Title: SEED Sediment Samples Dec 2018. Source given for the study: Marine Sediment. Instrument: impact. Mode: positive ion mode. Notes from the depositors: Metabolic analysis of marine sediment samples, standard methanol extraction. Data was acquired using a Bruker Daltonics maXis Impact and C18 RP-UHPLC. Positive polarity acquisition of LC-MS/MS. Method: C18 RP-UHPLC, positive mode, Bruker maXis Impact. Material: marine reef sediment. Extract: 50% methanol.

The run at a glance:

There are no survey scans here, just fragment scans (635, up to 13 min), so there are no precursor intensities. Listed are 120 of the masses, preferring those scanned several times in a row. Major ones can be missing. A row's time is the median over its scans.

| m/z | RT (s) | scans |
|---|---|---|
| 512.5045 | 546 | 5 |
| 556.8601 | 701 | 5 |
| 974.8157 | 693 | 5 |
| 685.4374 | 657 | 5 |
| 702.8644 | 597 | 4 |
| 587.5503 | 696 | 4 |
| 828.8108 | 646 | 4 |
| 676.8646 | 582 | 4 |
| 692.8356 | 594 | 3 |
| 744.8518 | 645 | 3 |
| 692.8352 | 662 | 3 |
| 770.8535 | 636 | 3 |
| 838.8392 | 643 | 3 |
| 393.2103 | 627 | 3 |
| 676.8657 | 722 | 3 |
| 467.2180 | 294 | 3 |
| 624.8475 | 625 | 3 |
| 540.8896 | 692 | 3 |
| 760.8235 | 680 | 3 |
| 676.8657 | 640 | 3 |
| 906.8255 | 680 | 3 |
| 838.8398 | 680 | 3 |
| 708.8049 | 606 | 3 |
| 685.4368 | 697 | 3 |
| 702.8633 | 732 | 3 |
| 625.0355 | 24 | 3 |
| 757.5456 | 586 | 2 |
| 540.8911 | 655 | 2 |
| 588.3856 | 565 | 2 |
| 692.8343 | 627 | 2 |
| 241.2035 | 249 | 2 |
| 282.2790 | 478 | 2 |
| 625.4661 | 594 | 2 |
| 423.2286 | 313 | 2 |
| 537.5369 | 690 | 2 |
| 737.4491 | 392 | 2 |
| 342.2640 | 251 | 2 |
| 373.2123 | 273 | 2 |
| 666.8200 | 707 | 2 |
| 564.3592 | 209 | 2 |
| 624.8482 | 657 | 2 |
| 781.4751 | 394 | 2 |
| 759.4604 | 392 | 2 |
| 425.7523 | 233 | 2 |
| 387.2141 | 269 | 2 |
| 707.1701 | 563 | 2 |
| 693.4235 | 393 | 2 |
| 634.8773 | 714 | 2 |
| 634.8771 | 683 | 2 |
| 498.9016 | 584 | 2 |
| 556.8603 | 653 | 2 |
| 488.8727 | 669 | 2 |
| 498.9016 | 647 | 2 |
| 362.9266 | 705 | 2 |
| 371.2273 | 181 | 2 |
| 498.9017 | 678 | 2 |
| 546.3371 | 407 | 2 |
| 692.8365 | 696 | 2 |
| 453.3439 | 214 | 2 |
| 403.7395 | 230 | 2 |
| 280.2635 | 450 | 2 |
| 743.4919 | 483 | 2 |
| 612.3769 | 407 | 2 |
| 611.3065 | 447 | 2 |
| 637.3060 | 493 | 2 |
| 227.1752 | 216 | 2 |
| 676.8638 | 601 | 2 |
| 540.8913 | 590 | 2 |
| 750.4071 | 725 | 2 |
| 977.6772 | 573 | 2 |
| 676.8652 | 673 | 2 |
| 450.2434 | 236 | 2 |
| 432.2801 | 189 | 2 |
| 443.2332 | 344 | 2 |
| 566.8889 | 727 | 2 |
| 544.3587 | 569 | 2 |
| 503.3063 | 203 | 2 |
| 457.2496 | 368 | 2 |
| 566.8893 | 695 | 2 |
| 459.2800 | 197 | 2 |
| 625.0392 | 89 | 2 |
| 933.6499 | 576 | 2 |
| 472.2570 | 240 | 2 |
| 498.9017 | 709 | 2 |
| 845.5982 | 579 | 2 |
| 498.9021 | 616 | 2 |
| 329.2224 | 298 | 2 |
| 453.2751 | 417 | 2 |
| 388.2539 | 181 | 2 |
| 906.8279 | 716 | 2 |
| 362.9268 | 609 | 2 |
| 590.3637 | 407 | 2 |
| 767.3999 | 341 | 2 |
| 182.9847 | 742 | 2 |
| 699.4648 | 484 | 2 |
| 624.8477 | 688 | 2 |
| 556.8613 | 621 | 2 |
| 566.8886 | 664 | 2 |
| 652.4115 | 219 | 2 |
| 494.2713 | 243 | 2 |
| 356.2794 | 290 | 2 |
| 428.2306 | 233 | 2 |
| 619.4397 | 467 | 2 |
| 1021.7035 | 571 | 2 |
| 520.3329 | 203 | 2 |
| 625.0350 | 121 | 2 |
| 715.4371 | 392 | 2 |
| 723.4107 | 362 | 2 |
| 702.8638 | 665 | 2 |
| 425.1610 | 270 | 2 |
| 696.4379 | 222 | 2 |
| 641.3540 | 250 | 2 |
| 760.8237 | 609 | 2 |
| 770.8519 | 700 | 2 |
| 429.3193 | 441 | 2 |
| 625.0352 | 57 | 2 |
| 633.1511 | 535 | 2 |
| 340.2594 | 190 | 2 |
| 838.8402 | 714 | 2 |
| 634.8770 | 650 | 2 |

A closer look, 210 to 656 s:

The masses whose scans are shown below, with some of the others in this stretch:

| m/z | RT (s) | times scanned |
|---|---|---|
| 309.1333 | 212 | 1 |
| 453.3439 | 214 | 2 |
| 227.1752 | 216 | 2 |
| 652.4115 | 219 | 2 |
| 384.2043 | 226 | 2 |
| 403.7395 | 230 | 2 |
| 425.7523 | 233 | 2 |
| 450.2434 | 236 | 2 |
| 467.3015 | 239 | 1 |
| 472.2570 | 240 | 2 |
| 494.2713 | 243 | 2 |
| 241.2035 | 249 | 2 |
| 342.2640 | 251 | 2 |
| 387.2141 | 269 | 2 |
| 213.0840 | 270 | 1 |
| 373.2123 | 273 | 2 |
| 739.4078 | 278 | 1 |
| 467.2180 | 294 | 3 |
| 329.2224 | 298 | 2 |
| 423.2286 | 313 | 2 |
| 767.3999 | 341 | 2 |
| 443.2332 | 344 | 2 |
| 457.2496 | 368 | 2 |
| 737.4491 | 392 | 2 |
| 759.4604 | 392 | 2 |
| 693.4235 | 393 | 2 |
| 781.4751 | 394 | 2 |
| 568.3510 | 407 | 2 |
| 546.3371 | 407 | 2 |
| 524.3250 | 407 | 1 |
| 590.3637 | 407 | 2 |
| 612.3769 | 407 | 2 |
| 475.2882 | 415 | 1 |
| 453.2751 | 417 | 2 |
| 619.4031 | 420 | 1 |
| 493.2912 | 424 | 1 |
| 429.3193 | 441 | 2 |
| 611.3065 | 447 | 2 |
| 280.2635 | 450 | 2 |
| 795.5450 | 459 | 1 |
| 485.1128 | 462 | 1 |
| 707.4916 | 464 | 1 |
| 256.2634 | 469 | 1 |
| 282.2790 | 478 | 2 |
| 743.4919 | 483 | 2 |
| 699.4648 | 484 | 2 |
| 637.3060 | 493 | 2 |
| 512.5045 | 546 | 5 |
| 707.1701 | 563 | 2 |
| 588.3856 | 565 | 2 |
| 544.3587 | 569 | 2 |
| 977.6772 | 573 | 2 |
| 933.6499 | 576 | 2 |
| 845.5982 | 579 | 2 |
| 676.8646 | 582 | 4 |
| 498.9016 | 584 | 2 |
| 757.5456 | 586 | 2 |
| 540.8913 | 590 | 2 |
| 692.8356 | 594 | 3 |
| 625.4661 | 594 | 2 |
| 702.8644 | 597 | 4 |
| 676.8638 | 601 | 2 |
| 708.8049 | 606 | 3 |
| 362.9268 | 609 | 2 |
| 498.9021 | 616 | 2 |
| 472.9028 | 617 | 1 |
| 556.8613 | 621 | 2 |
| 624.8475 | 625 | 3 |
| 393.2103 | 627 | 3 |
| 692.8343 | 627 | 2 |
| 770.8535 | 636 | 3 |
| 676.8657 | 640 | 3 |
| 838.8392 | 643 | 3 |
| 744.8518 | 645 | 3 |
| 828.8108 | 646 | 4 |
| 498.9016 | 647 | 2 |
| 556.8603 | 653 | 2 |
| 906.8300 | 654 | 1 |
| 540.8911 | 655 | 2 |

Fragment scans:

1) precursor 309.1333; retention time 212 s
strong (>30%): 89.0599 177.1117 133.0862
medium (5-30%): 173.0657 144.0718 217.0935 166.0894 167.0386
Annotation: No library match. Formula candidates: C16H21O6+ 0.67. Top candidate: [M+H]+ of C16H20O6. Under C16H21O6+: fragments: 177.1117 C8H17O4+, 133.0862 C6H13O3+, 89.0599 C4H9O2+.

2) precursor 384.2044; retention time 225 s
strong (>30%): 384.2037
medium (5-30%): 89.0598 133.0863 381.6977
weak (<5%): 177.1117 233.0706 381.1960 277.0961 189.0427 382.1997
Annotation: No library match. No confident formula. By mass alone: 133.0863 C6H13O3+, 89.0598 C4H9O2+. Commonly read as 133.0863 (polyethylene glycol unit), 89.0598 (polyethylene glycol unit), though other structures fit.

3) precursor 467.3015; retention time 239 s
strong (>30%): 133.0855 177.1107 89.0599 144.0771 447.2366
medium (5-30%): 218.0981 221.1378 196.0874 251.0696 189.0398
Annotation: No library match. No confident formula. By mass alone: 133.0855 C6H13O3+, 89.0599 C4H9O2+. Commonly read as 133.0855 (polyethylene glycol unit), 89.0599 (polyethylene glycol unit), though other structures fit.

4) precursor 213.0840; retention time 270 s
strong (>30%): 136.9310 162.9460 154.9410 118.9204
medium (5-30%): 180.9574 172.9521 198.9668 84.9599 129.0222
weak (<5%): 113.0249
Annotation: Likely inorganic or metal-containing ion.

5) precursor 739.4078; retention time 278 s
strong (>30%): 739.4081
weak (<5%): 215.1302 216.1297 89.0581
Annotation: Ion formula C33H64NaO16+; adduct and structure open. This ion alone may not settle the call.

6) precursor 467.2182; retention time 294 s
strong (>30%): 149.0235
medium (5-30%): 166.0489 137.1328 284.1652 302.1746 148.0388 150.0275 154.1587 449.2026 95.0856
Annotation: Likely formula C26H30N2O6 ([M+H]+, ion C26H31N2O6+).
Assigned peaks: 95.0856 = C7H11+; 137.1328 = C10H17+; 148.0388 = C8H6NO2+; 149.0235 = C8H5O3+; 154.1587 = C10H20N+; 166.0489 = C8H8NO3+; 302.1746 = C18H24NO3+

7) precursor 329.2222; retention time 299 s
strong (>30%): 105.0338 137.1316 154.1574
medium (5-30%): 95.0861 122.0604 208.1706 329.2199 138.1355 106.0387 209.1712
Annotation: Likely formula C20H28N2O2 ([M+H]+, ion C20H29N2O2+). Likely class: Benzene and substituted derivatives.
Assigned peaks: 95.0861 = C7H11+; 105.0338 = C7H5O+; 122.0604 = C7H8NO+; 137.1316 = C10H17+; 329.2199 = C20H29N2O2+ (precursor)
Ranked candidates for C20H28N2O2 [M+H]+: C=CC(=O)NC1CC(C)(C)CC(C)(CNC(=O)c2ccccc2)C1 (in silico) (0.17); none of these (0.83)

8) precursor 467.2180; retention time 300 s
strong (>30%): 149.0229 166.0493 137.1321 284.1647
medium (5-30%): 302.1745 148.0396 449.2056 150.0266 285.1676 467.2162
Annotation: Likely formula C26H30N2O6 ([M+H]+, ion C26H31N2O6+).
Assigned peaks: 137.1321 = C10H17+; 148.0396 = C8H6NO2+; 149.0229 = C8H5O3+; 166.0493 = C8H8NO3+; 284.1647 = C18H22NO2+; 302.1745 = C18H24NO3+; 449.2056 = C26H29N2O5+ (H2O lost); 467.2162 = C26H31N2O6+ (precursor)

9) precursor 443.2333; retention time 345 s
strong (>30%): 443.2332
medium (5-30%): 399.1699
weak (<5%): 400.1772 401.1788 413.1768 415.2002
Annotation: Ion formula C28H31N2O3+; adduct and structure open. Likely class: Benzopyrans.
Assigned peaks: 399.1699 = C25H23N2O3+ (C3H8 lost); 400.1772 = C25H24N2O3+•; 415.2002 = C26H27N2O3+ (C2H4 lost); 443.2332 = C28H31N2O3+ (precursor)

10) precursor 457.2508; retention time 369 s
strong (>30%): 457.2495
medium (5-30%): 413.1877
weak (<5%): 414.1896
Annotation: Best ion formula, uncertain: C29H33N2O3+. A better scan would help confirm this.

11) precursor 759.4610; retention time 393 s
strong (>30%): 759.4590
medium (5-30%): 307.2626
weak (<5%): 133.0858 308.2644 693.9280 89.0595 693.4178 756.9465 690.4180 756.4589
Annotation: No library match. No confident formula. By mass alone: 133.0858 C6H13O3+, 89.0595 C4H9O2+. Commonly read as 133.0858 (polyethylene glycol unit), though other structures fit.

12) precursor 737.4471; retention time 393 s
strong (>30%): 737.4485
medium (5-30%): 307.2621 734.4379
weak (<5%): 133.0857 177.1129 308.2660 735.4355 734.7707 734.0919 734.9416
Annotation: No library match. No confident formula. By mass alone: 133.0857 C6H13O3+. Commonly read as 133.0857 (polyethylene glycol unit), though other structures fit.

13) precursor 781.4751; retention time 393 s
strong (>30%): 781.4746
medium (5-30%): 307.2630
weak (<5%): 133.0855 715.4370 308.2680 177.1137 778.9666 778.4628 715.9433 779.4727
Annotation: Best ion formula, uncertain: C42H69O13+. A better scan would help confirm this.
Assigned peaks: 133.0855 = C6H13O3+; 307.2630 = C20H35O2+

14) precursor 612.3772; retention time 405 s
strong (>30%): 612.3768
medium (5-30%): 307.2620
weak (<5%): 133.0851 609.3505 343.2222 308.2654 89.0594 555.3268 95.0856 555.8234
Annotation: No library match. No confident formula. By mass alone: 95.0856 C7H11+, 89.0594 C4H9O2+. Commonly read as 89.0594 (polyethylene glycol unit), though other structures fit.

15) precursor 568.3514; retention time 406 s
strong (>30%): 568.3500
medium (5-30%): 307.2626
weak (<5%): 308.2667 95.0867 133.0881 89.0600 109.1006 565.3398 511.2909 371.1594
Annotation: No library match. No confident formula. By mass alone: 109.1006 C8H13+, 89.0600 C4H9O2+. Commonly read as 89.0600 (polyethylene glycol unit), though other structures fit.

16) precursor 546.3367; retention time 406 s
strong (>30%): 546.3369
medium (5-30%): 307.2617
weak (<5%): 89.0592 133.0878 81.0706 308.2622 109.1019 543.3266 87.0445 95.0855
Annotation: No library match. No confident formula. By mass alone: 95.0855 C7H11+, 89.0592 C4H9O2+. Commonly read as 89.0592 (polyethylene glycol unit), though other structures fit.

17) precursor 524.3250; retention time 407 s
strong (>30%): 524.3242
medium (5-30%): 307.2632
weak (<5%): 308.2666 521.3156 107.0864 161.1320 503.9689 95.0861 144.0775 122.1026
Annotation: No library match. No confident formula. By mass alone: 161.1320 C12H17+.

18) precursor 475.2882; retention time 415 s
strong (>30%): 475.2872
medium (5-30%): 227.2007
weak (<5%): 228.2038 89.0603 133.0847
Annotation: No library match. Formula candidates: C28H43O4S+ 0.10.

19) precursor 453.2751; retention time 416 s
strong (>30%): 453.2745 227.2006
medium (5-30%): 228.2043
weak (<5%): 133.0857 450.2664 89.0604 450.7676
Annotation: Tentatively Repaglinide, CCOc1cc(CC(=O)NC(CC(C)C)c2ccccc2N2CCCCC2)ccc1C(=O)O (C27H36N2O4, [M+H]+). A better scan would help confirm this.
Assigned peaks: 227.2006 = C14H27O2+; 453.2745 = C27H37N2O4+ (precursor)
Ranked candidates for C27H36N2O4 [M+H]+: Repaglinide, CCOc1cc(CC(=O)NC(CC(C)C)c2ccccc2N2CCCCC2)ccc1C(=O)O (0.56); none of these (0.44)

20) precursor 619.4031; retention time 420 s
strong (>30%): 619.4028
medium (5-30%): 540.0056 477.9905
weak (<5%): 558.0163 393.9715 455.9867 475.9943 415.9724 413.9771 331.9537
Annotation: Best ion formula, uncertain: C30H60NaO11+.

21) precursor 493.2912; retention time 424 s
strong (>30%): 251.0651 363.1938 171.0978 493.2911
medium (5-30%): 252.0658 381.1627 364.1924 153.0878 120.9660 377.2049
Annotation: Likely formula C22H47O8P ([M+Na]+, ion C22H47NaO8P+).
Assigned peaks: 153.0878 = C7H14NaO2+; 171.0978 = C7H16NaO3+; 251.0651 = C7H17NaO6P+; 377.2049 = C16H35NaO6P+; 381.1627 = C14H31NaO8P+; 493.2911 = C22H47NaO8P+ (precursor)

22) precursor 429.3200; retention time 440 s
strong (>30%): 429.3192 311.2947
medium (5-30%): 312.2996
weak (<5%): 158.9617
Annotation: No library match. Formula candidates: C24H45O6+ 0.10.

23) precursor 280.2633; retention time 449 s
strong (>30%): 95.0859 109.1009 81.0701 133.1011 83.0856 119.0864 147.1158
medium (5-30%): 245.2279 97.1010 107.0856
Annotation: Tentatively the lipid FA 18:2 amide (C18H33NO, [M+H]+).
Assigned peaks: 81.0701 = C6H9+; 83.0856 = C6H11+; 95.0859 = C7H11+; 97.1010 = C7H13+; 107.0856 = C8H11+; 109.1009 = C8H13+; 133.1011 = C10H13+; 147.1158 = C11H15+

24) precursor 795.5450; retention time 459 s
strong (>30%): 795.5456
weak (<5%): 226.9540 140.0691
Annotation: Best ion formula, uncertain: C39H80NaO14+. This ion alone may not settle the call.

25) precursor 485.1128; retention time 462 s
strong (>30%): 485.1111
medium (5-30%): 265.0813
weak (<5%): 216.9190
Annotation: Best ion formula, uncertain: C23H21F3N2NaO3S+. This ion alone may not settle the call.

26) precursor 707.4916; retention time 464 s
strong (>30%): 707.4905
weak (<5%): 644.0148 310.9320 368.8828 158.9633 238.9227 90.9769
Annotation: Best ion formula, uncertain: C35H72NaO12+. This ion alone may not settle the call.

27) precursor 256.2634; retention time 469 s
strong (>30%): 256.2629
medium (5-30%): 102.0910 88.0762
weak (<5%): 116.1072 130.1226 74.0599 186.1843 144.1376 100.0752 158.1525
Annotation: Likely Palmitamide, CCCCCCCCCCCCCCCC(N)=O or a close isomer (C16H33NO, [M+H]+). Likely class: Fatty Acyls.
Assigned peaks: 74.0599 = C3H8NO+; 88.0762 = C4H10NO+; 100.0752 = C5H10NO+; 102.0910 = C5H12NO+; 116.1072 = C6H14NO+; 130.1226 = C7H16NO+; 144.1376 = C8H18NO+; 186.1843 = C11H24NO+ (C5H10 lost); 256.2629 = C16H34NO+ (precursor)

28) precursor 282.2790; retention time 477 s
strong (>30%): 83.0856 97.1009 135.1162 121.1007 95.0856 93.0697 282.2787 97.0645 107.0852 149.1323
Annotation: Tentatively the lipid FA 18:1 amide (C18H35NO, [M+H]+).
Assigned peaks: 83.0856 = C6H11+; 93.0697 = C7H9+; 95.0856 = C7H11+; 97.0645 = C6H9O+; 97.1009 = C7H13+; 107.0852 = C8H11+; 121.1007 = C9H13+; 135.1162 = C10H15+; 149.1323 = C11H17+; 282.2787 = C18H36NO+ (precursor)

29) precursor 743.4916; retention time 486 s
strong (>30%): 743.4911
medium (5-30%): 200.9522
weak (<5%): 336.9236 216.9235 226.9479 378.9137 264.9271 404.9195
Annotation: Ion formula C38H72NaO12+; adduct and structure open. This ion alone may not settle the call.

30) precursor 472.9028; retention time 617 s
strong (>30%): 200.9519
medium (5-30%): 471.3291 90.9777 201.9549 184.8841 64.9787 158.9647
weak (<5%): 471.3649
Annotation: Likely inorganic or metal-containing ion.

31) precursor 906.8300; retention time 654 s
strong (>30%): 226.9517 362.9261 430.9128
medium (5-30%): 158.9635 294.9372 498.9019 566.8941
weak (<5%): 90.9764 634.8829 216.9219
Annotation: Likely salt cluster ion. A better scan would help confirm this.

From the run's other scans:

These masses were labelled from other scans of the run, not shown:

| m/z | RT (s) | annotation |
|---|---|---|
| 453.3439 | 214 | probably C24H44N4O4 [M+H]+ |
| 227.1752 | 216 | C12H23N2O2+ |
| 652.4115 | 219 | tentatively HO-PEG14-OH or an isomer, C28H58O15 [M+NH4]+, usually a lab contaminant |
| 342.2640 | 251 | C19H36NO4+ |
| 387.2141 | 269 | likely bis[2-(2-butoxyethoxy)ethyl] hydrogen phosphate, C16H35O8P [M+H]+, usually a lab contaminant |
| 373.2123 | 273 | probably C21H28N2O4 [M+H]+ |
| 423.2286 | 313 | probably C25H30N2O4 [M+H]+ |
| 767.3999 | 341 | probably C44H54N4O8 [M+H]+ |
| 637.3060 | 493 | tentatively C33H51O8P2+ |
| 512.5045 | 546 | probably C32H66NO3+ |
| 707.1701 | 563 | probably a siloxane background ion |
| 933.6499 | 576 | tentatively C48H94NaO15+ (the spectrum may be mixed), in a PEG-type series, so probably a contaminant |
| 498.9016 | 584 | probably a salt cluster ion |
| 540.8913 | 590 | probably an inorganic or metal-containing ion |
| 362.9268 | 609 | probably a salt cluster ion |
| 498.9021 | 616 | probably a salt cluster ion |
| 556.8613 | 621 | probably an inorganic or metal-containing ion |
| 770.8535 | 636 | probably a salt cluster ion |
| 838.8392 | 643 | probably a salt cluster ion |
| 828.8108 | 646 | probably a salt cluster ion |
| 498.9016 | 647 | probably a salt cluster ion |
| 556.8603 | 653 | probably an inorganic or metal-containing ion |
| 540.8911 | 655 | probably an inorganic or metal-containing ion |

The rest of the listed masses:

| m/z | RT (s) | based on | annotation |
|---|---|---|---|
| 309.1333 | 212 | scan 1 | no label |
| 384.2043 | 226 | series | likely an ethoxylated polymer, in a series 44.026 Da apart in neutral mass |
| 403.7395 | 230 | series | likely an ethoxylated polymer, in a series 44.026 Da apart in neutral mass |
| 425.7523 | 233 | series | likely an ethoxylated polymer, in a series 44.026 Da apart in neutral mass |
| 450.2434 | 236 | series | likely an ethoxylated polymer, in a series 44.026 Da apart in neutral mass |
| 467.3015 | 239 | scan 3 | no label |
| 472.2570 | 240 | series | likely an ethoxylated polymer, in a series 44.026 Da apart in neutral mass |
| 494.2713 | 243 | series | likely an ethoxylated polymer, in a series 44.026 Da apart in neutral mass |
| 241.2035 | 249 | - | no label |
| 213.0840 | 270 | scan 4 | probably an inorganic or metal-containing ion |
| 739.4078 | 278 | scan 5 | probably C33H64NaO16+ |
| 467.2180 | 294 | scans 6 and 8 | probably C26H30N2O6 [M+H]+ |
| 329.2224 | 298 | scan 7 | probably C20H28N2O2 [M+H]+ |
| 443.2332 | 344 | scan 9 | C28H31N2O3+ |
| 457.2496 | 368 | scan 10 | tentatively C29H33N2O3+ |
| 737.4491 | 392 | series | likely an ethoxylated polymer, in a series 44.026 Da apart in neutral mass |
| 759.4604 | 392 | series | likely an ethoxylated polymer, in a series 44.026 Da apart in neutral mass |
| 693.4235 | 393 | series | likely an ethoxylated polymer, in a series 44.026 Da apart in neutral mass |
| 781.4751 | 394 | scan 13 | tentatively C42H69O13+, in a PEG-type series, so probably a contaminant |
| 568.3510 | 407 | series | likely an ethoxylated polymer, in a series 44.026 Da apart in neutral mass |
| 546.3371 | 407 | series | likely an ethoxylated polymer, in a series 44.026 Da apart in neutral mass |
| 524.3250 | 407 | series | likely an ethoxylated polymer, in a series 44.026 Da apart in neutral mass |
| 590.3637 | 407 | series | likely an ethoxylated polymer, in a series 44.026 Da apart in neutral mass |
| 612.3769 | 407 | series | likely an ethoxylated polymer, in a series 44.026 Da apart in neutral mass |
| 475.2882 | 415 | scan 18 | no label |
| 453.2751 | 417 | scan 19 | tentatively Repaglinide, C27H36N2O4 [M+H]+ |
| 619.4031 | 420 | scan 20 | tentatively C30H60NaO11+ |
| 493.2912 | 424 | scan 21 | probably C22H47O8P [M+Na]+ |
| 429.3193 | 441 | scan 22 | no label |
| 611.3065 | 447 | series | likely an ethoxylated polymer, in a series 44.026 Da apart in neutral mass |
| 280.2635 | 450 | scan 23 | tentatively FA 18:2 amide, C18H33NO [M+H]+ |
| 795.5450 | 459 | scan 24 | tentatively C39H80NaO14+ |
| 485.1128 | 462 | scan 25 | tentatively C23H21F3N2NaO3S+ |
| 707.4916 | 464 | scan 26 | tentatively C35H72NaO12+ |
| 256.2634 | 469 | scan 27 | likely Palmitamide or an isomer, C16H33NO [M+H]+, usually a lab contaminant |
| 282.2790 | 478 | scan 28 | tentatively FA 18:1 amide, C18H35NO [M+H]+, usually a lab contaminant |
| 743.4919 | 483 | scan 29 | probably C38H72NaO12+ |
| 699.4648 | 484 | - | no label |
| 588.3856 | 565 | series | likely an ethoxylated polymer, in a series 44.026 Da apart in neutral mass |
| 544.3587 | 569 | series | likely an ethoxylated polymer, in a series 44.026 Da apart in neutral mass |
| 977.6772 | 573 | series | likely an ethoxylated polymer, in a series 44.026 Da apart in neutral mass |
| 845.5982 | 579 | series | likely an ethoxylated polymer, in a series 44.026 Da apart in neutral mass |
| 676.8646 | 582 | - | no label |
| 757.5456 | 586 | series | likely an ethoxylated polymer, in a series 44.026 Da apart in neutral mass |
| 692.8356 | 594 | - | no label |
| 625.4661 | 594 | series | likely an ethoxylated polymer, in a series 44.026 Da apart in neutral mass |
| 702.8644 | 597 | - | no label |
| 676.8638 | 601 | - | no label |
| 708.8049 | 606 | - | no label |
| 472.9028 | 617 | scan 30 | probably an inorganic or metal-containing ion |
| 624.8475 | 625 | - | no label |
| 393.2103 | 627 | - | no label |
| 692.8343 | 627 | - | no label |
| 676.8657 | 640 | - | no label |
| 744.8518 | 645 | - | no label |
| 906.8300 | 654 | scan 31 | probably a salt cluster ion |